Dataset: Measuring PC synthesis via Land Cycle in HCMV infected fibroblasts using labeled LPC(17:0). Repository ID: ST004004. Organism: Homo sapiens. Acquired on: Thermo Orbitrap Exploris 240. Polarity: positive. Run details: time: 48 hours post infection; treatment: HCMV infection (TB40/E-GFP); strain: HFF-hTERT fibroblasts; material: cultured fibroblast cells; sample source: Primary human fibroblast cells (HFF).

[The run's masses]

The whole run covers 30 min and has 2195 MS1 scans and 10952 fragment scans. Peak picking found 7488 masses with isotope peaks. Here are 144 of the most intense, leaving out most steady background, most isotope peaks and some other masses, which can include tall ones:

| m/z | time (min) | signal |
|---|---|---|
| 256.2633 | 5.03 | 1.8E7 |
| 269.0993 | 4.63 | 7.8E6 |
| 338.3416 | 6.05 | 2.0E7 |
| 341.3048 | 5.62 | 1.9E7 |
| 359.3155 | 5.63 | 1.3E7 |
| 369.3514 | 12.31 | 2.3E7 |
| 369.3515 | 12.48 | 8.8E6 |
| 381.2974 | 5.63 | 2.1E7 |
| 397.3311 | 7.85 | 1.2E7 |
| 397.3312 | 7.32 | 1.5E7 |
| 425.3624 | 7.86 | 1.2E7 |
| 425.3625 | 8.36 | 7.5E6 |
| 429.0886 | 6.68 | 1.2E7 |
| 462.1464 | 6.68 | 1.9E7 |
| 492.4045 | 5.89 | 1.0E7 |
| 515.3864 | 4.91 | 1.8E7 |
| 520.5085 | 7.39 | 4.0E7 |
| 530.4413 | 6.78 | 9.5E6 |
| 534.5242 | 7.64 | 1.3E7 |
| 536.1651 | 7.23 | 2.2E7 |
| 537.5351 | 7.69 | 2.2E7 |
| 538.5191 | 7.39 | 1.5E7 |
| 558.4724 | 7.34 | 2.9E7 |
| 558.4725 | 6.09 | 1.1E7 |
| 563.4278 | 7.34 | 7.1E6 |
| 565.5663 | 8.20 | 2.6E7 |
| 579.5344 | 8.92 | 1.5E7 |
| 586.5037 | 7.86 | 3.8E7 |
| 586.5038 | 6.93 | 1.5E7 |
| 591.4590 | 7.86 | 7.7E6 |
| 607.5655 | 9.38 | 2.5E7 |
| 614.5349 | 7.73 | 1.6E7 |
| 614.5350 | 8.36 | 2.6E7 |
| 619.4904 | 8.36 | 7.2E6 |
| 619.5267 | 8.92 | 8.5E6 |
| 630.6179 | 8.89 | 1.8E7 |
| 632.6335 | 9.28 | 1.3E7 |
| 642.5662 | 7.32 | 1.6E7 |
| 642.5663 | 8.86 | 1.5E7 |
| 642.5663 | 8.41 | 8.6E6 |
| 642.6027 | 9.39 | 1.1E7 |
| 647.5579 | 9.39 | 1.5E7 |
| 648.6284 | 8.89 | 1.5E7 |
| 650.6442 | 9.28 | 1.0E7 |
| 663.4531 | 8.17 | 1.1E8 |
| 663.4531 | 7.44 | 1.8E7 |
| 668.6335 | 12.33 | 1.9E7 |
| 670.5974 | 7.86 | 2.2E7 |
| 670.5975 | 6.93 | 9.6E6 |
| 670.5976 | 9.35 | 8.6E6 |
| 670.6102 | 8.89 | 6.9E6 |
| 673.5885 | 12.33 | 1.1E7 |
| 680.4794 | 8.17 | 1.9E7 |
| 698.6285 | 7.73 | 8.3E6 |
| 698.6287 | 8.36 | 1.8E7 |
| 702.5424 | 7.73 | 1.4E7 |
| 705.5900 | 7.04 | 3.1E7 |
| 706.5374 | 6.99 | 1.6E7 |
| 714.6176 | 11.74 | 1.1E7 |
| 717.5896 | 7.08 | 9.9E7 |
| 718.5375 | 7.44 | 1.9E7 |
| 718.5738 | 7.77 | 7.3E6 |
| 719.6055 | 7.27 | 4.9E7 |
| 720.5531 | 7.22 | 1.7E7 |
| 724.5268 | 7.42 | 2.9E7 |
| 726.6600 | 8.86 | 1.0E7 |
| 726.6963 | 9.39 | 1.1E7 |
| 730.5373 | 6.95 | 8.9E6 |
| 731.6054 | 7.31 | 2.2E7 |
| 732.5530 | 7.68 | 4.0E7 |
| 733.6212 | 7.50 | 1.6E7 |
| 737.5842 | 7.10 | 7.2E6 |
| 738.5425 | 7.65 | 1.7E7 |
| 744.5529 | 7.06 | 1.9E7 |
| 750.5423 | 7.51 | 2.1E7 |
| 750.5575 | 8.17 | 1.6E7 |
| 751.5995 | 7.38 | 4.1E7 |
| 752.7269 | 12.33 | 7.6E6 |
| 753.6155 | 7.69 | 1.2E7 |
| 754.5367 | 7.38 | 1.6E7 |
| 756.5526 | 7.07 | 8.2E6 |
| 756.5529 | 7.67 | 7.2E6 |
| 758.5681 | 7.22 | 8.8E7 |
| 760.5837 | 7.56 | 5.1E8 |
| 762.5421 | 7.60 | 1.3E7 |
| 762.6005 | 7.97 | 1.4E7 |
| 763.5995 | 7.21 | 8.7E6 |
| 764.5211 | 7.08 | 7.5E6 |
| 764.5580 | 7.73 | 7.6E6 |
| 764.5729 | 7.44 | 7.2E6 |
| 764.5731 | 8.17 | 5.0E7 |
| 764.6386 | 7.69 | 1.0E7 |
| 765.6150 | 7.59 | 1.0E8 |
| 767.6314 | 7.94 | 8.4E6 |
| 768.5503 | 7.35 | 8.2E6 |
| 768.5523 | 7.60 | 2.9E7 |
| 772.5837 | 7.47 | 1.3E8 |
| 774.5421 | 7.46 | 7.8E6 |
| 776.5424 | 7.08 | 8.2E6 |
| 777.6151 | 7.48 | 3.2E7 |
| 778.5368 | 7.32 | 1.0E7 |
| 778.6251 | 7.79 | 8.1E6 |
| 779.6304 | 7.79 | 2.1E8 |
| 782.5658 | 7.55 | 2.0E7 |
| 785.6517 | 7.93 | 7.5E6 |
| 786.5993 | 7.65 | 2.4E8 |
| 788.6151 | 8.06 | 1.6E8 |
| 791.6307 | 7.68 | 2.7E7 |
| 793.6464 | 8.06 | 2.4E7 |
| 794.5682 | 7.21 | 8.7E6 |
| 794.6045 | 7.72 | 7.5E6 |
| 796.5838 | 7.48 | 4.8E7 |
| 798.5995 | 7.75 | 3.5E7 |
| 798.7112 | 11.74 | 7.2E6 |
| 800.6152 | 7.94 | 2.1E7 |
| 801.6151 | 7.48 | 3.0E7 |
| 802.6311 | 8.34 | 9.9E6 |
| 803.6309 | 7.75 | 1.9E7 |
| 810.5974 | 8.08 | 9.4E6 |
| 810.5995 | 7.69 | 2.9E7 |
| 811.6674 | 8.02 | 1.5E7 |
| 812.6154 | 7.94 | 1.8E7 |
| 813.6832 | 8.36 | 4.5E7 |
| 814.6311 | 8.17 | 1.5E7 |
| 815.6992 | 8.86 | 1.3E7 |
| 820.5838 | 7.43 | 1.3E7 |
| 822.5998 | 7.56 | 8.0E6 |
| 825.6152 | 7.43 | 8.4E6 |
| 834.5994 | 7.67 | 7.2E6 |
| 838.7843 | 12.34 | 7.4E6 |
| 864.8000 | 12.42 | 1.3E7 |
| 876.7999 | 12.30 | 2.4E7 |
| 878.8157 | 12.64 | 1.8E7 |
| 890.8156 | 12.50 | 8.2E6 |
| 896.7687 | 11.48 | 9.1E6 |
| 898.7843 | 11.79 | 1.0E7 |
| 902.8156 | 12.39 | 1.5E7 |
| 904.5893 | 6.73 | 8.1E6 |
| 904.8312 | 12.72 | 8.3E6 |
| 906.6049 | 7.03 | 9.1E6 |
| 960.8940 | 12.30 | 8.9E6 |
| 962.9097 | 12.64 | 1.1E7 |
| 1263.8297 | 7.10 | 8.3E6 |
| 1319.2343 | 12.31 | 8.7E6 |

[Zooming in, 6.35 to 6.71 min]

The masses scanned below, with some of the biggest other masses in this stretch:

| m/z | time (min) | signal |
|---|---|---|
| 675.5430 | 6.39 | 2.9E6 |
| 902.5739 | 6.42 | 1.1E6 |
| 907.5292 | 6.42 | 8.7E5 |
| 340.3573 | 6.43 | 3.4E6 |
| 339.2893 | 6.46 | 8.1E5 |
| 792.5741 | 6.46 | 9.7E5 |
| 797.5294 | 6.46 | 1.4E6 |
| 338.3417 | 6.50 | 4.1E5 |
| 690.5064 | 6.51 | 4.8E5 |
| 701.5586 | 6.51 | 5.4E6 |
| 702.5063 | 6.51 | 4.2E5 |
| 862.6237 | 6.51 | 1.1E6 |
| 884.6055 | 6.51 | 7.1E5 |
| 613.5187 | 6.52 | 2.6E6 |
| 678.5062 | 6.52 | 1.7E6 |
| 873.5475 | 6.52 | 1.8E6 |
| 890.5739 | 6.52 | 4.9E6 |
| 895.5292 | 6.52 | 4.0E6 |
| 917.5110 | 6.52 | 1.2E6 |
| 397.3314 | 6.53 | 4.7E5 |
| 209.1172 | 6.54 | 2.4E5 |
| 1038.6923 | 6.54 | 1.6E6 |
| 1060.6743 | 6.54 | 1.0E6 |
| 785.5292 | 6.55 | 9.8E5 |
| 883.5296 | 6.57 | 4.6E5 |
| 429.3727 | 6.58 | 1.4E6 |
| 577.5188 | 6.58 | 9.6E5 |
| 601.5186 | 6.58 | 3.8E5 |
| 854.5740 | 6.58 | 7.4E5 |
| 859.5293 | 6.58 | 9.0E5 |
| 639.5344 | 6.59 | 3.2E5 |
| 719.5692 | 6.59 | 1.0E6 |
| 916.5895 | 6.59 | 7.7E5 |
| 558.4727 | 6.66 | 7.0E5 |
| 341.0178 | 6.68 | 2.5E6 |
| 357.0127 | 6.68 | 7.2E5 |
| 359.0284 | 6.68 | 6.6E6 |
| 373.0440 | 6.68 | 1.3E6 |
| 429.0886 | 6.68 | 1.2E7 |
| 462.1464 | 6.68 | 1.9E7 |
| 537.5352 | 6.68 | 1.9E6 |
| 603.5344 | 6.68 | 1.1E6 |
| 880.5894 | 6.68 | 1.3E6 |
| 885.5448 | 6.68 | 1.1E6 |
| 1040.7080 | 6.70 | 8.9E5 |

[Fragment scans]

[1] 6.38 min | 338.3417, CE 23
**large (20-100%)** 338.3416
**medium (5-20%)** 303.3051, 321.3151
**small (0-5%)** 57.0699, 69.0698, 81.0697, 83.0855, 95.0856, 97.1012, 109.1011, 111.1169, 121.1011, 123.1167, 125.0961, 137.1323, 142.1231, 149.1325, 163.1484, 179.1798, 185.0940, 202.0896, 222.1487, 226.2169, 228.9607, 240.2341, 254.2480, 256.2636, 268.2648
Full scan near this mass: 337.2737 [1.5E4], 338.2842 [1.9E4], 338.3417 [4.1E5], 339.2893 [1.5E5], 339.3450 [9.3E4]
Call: Ion C22H44NO+, likely [M+H]+ of C22H43NO; structure open. (p = 0.95). Class: Fatty Acyls.
Peak formulas, by exact mass:
  57.0699 = C4H9+
  69.0698 = C5H9+
  81.0697 = C6H9+
  83.0855 = C6H11+
  95.0856 = C7H11+
  97.1012 = C7H13+
  109.1011 = C8H13+
  111.1169 = C8H15+
  121.1011 = C9H13+
  123.1167 = C9H15+
  125.0961 = C8H13O+
  137.1323 = C10H17+
  142.1231 = C8H16NO+
  149.1325 = C11H17+
  163.1484 = C12H19+
  179.1798 = C13H23+
  226.2169 = C14H28NO+
  254.2480 = C16H32NO+ (loss of C6H12)
  256.2636 = C16H34NO+ (loss of C6H10)
  303.3051 = C22H39+ (loss of H2O + NH3)
  321.3151 = C22H41O+ (loss of NH3)
  338.3416 = C22H44NO+ (precursor)

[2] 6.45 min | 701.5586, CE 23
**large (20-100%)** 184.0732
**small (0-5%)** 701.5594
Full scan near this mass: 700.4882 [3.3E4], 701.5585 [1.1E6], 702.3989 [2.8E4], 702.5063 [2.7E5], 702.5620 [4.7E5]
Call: Lipid SM 34:2;O2 (C39H77N2O6P, [M+H]+); chains and positions are not fixed. (p = 0.99).
Peak formulas, by exact mass:
  184.0732 = C5H15NO4P+
  701.5594 = C39H78N2O6P+ (precursor)

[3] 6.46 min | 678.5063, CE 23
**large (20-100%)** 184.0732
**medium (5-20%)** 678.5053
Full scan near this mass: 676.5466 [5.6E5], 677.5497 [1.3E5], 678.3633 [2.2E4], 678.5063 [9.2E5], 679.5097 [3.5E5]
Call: Lipid PC 28:0 (C36H72NO8P, [M+H]+); chains and positions are not fixed. (p = 0.95).
Peak formulas, by exact mass:
  184.0732 = C5H15NO4P+
  678.5053 = C36H73NO8P+ (precursor)

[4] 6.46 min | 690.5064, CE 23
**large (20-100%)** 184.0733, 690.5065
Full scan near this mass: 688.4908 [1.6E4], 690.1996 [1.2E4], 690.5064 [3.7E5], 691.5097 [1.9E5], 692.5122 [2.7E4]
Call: Ion C37H73NO8P+, likely [M+H]+ of C37H72NO8P; structure open. (p = 0.85). Class: Glycerophospholipids.
Peak formulas, by exact mass:
  184.0733 = C5H15NO4P+
  690.5065 = C37H73NO8P+ (precursor)

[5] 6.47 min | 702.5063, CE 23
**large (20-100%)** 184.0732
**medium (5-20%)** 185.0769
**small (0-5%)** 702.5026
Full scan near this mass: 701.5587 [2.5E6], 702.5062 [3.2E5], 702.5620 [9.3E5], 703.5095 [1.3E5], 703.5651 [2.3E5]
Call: Ion C38H73NO8P+, likely [M+H]+ of C38H72NO8P; structure open. (p = 1.00). Class: Glycerophospholipids.
Peak formulas, by exact mass:
  184.0732 = C5H15NO4P+
  702.5026 = C38H73NO8P+ (precursor)

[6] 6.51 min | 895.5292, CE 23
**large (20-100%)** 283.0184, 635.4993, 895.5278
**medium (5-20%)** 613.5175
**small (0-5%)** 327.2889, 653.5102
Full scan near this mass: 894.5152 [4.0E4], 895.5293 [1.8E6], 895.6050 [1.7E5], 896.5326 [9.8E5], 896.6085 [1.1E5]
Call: Ion C46H81NaO13P+, likely [M+Na]+ of C46H81O13P; structure open. (p = 0.97). Class: Glycerophospholipids.
Peak formulas, by exact mass:
  283.0184 = C6H13NaO9P+
  895.5278 = C46H81NaO13P+ (precursor)

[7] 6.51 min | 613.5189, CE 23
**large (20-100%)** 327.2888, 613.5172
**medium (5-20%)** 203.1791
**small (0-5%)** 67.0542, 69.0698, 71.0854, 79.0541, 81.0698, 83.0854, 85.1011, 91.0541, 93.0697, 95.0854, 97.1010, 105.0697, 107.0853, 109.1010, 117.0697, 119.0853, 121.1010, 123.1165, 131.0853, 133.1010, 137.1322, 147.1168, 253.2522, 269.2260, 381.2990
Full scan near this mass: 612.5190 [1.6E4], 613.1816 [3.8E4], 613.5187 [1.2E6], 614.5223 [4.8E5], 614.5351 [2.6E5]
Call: Comes out with scan 6, whose fragments include this mass, so it may be a piece broken off in the ion source. Without that clue: Composition C40H69O4+; not identified further. (p = 0.95). Class: Glycerolipids.
Peak formulas, by exact mass:
  67.0542 = C5H7+
  71.0854 = C5H11+
  81.0698 = C6H9+
  83.0854 = C6H11+
  85.1011 = C6H13+
  91.0541 = C7H7+
  95.0854 = C7H11+
  97.1010 = C7H13+
  109.1010 = C8H13+
  119.0853 = C9H11+
  133.1010 = C10H13+
  203.1791 = C15H23+
  253.2522 = C17H33O+
  269.2260 = C20H29+
  327.2888 = C20H39O3+
  381.2990 = C23H41O4+
  613.5172 = C40H69O4+ (precursor)

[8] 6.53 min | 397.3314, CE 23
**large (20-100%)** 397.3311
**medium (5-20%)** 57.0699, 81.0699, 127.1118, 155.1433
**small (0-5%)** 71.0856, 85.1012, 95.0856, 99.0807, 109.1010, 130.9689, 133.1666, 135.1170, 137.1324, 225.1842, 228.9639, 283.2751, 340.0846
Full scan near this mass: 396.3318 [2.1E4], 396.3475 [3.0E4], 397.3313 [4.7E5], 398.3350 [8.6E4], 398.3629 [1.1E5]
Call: Composition C24H45O4+; not identified further. (p = 0.99). Class: Fatty Acyls. May be an in-source fragment.
Peak formulas, by exact mass:
  57.0699 = C4H9+
  71.0856 = C5H11+
  81.0699 = C6H9+
  85.1012 = C6H13+
  95.0856 = C7H11+
  99.0807 = C6H11O+
  109.1010 = C8H13+
  127.1118 = C8H15O+
  135.1170 = C10H15+
  137.1324 = C10H17+
  155.1433 = C10H19O+
  225.1842 = C14H25O2+
  397.3311 = C24H45O4+ (precursor)

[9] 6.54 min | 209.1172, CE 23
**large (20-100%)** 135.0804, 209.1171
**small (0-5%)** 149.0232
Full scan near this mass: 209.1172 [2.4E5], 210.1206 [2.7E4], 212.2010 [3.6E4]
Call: Composition C12H17O3+; not identified further. (p = 0.98).
Peak formulas, by exact mass:
  135.0804 = C9H11O+ (loss of C3H6O2)
  209.1171 = C12H17O3+ (precursor)
Candidates for C12H16O3 [M+H]+, with the chance of each:
  ethyl 2-(4-methoxyphenyl)propanoate, CCOC(=O)C(C)c1ccc(OC)cc1 10%
  none of these 90%

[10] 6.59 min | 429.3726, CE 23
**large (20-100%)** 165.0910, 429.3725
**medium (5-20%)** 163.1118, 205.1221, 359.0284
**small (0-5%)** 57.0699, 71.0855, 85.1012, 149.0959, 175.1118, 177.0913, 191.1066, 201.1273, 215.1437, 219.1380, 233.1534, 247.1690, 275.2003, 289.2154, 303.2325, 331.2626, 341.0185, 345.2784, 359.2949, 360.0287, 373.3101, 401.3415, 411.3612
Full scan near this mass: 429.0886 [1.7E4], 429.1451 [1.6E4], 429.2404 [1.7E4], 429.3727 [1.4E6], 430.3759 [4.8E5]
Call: Composition C29H49O2+; not identified further. (p = 0.99). Class: Prenol lipids.
Peak formulas, by exact mass:
  57.0699 = C4H9+
  71.0855 = C5H11+
  85.1012 = C6H13+
  163.1118 = C11H15O+
  165.0910 = C10H13O2+
  175.1118 = C12H15O+
  177.0913 = C11H13O2+
  191.1066 = C12H15O2+
  205.1221 = C13H17O2+
  219.1380 = C14H19O2+
  233.1534 = C15H21O2+
  247.1690 = C16H23O2+
  303.2325 = C20H31O2+
  401.3415 = C27H45O2+ (loss of C2H4)
  411.3612 = C29H47O+ (loss of H2O)
  429.3725 = C29H49O2+ (precursor)

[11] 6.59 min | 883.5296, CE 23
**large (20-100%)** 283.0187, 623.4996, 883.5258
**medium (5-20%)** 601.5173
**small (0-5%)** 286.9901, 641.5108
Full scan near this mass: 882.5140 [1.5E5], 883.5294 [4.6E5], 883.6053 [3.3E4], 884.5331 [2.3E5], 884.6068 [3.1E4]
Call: Ion C45H81NaO13P+, likely [M+Na]+ of C45H81O13P; structure open. (p = 0.97). Class: Glycerophospholipids.
Peak formulas, by exact mass:
  283.0187 = C6H13NaO9P+
  883.5258 = C45H81NaO13P+ (precursor)

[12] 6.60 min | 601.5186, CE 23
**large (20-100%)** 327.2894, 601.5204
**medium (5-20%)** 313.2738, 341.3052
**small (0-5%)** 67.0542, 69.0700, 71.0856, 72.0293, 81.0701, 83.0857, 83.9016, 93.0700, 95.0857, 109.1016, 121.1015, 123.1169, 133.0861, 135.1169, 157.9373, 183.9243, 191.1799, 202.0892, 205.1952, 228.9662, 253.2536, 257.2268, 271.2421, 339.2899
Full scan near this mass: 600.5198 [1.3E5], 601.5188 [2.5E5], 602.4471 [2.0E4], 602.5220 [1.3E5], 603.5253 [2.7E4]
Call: Comes out with scan 11, which has this ion among its fragments, so it may be a piece broken off in the ion source. From this scan alone: Tentative composition C39H69O4+. (p = 0.76).
Peak formulas, by exact mass:
  67.0542 = C5H7+
  69.0700 = C5H9+
  71.0856 = C5H11+
  81.0701 = C6H9+
  83.0857 = C6H11+
  93.0700 = C7H9+
  95.0857 = C7H11+
  109.1016 = C8H13+
  121.1015 = C9H13+
  123.1169 = C9H15+
  135.1169 = C10H15+
  191.1799 = C14H23+
  205.1952 = C15H25+
  257.2268 = C19H29+
  271.2421 = C20H31+
  313.2738 = C19H37O3+
  327.2894 = C20H39O3+
  339.2899 = C21H39O3+
  341.3052 = C21H41O3+
  601.5204 = C39H69O4+ (precursor)

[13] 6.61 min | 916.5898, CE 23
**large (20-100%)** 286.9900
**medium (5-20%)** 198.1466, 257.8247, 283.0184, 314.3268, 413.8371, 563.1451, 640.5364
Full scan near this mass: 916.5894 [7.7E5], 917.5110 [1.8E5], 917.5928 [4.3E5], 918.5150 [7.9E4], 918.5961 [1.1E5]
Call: Likely the lipid PI 39:5 (C48H83O13P, [M+NH4]+). This ion alone may not settle the call. (p = 0.73)

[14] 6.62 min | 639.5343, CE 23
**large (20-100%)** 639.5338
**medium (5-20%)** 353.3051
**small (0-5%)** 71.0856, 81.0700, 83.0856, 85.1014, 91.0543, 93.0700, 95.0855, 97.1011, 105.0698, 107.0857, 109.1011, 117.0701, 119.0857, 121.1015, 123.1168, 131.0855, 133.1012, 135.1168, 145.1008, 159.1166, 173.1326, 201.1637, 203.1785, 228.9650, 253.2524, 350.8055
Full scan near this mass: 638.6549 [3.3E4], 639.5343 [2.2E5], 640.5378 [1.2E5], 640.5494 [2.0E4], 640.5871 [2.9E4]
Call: Tentative composition C42H71O4+.
Peak formulas, by exact mass:
  71.0856 = C5H11+
  81.0700 = C6H9+
  83.0856 = C6H11+
  85.1014 = C6H13+
  91.0543 = C7H7+
  93.0700 = C7H9+
  95.0855 = C7H11+
  97.1011 = C7H13+
  105.0698 = C8H9+
  107.0857 = C8H11+
  109.1011 = C8H13+
  117.0701 = C9H9+
  119.0857 = C9H11+
  121.1015 = C9H13+
  123.1168 = C9H15+
  131.0855 = C10H11+
  133.1012 = C10H13+
  135.1168 = C10H15+
  145.1008 = C11H13+
  159.1166 = C12H15+
  173.1326 = C13H17+
  201.1637 = C15H21+
  203.1785 = C15H23+
  253.2524 = C17H33O+
  353.3051 = C22H41O3+
  639.5338 = C42H71O4+ (precursor)

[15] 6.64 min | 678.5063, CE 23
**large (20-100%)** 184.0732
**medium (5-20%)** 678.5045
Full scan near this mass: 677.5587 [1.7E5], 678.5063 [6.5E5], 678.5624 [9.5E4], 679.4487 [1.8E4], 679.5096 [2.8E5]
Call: Lipid PC 28:0 (C36H72NO8P, [M+H]+); chains and positions are not fixed. (p = 0.95).
Peak formulas, by exact mass:
  184.0732 = C5H15NO4P+
  678.5045 = C36H73NO8P+ (precursor)

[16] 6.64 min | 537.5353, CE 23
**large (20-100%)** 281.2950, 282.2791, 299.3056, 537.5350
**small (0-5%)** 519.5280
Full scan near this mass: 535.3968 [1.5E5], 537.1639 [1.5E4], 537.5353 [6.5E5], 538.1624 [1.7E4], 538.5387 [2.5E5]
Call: Ion C34H69N2O2+, likely [M+H]+ of C34H68N2O2; structure open. (p = 0.96). Class: Fatty Acyls.
Peak formulas, by exact mass:
  281.2950 = C18H37N2+
  282.2791 = C18H36NO+
  299.3056 = C18H39N2O+
  537.5350 = C34H69N2O2+ (precursor)
Candidates for C34H68N2O2 [M+H]+, with the chance of each:
  N-[2-(hexadecanoylamino)ethyl]hexadecanamide, CCCCCCCCCCCCCCCC(=O)NCCNC(=O)CCCCCCCCCCCCCCC 55%
  none of these 45%

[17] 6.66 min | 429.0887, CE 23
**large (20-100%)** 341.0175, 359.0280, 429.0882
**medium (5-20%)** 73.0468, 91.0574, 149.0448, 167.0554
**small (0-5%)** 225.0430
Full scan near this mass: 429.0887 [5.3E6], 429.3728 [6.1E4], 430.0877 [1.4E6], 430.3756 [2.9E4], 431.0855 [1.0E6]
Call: Reads as siloxane background ion. (p = 0.95)

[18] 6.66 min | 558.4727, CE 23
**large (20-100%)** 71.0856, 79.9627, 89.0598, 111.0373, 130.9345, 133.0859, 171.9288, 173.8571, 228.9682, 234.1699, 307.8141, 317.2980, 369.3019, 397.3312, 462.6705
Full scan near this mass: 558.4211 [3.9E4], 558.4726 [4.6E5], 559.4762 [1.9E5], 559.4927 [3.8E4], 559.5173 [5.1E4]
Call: Composition C32H64NO6+; not identified further. This scan alone may not settle the call. Much of the strong signal is not assigned to this ion.

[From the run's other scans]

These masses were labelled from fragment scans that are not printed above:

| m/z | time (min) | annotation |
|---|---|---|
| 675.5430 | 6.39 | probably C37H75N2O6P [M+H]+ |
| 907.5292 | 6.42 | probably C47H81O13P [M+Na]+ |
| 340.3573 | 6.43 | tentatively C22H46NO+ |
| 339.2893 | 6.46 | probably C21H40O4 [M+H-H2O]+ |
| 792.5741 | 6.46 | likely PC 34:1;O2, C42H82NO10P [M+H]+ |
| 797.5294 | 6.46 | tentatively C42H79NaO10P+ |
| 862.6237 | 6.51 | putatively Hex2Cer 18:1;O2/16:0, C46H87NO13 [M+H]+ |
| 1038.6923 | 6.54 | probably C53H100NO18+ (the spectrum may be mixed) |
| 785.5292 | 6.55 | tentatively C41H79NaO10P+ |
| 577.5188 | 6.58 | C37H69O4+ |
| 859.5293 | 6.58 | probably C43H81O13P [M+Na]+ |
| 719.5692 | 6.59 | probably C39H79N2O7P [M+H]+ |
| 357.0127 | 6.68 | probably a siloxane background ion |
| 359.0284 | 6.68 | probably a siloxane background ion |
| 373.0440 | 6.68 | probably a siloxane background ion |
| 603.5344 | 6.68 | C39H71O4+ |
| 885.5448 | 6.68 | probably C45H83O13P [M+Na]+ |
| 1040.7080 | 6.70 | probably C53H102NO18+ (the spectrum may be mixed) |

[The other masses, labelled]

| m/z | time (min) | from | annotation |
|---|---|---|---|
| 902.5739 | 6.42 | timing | probably [M+NH4]+ of the molecule that gives 907.5292 (C47H81O13P) |
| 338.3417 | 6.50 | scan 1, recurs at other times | probably C22H43NO [M+H]+ (perhaps background, or a peak's tail) |
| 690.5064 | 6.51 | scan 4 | probably C37H72NO8P [M+H]+ |
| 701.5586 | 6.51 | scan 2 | SM 34:2;O2, C39H77N2O6P [M+H]+ |
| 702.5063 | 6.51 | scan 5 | probably C38H72NO8P [M+H]+ |
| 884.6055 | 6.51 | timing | probably [M+Na]+ of the molecule that gives 862.6237 (putatively Hex2Cer 18:1;O2/16:0) |
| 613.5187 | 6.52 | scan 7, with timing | C40H69O4+, probably an in-source fragment of the molecule that gives 895.5292 (C46H81O13P) |
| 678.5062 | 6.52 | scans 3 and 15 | PC 28:0, C36H72NO8P [M+H]+ |
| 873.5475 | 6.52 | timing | probably [M+H]+ of the molecule that gives 895.5292 (C46H81O13P) |
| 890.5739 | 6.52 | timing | probably [M+NH4]+ of the molecule that gives 895.5292 (C46H81O13P) |
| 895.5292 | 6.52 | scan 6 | probably C46H81O13P [M+Na]+ |
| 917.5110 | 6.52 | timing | probably [M+2Na-H]+ of the molecule that gives 895.5292 (C46H81O13P) |
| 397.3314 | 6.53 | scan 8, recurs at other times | C24H45O4+ (perhaps background, or a peak's tail) |
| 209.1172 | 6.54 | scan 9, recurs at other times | C12H17O3+ (perhaps background, or a peak's tail) |
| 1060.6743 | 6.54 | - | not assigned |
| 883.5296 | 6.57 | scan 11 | probably C45H81O13P [M+Na]+ |
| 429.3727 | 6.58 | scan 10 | C29H49O2+ |
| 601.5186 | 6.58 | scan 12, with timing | C39H69O4+, probably an in-source fragment of the molecule that gives 883.5296 (C45H81O13P) |
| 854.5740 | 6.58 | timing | probably [M+NH4]+ of the molecule that gives 859.5293 (C43H81O13P) |
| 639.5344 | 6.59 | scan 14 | tentatively C42H71O4+ |
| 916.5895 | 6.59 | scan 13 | likely PI 39:5, C48H83O13P [M+NH4]+ |
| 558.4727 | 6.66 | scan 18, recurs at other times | probably C32H64NO6+ (the spectrum may be mixed) (perhaps background, or a peak's tail) |
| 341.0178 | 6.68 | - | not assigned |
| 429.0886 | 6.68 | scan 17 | probably a siloxane background ion |
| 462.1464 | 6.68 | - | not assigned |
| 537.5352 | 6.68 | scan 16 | probably C34H68N2O2 [M+H]+ |
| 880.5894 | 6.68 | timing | probably [M+NH4]+ of the molecule that gives 885.5448 (C45H83O13P) |

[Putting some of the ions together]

- At 6.42 min, 2 masses probably come from one molecule, C47H81O13P: 907.5292 [M+Na]+ and 902.5739 [M+NH4]+.
- At 6.51 min, 2 masses probably come from one molecule, putatively Hex2Cer 18:1;O2/16:0 (C46H87NO13): 862.6237 [M+H]+ and 884.6055 [M+Na]+.
- At 6.52 min, 5 masses probably come from one molecule, C46H81O13P: 895.5292 [M+Na]+, 873.5475 [M+H]+, 890.5739 [M+NH4]+, 917.5110 [M+2Na-H]+ and 613.5187 fragment.
- At 6.57 min, 2 masses probably come from one molecule, C45H81O13P: 883.5296 [M+Na]+ and 601.5186 fragment.
- At 6.58 min, 2 masses probably come from one molecule, C43H81O13P: 859.5293 [M+Na]+ and 854.5740 [M+NH4]+.
- At 6.68 min, 2 masses probably come from one molecule, C45H83O13P: 885.5448 [M+Na]+ and 880.5894 [M+NH4]+.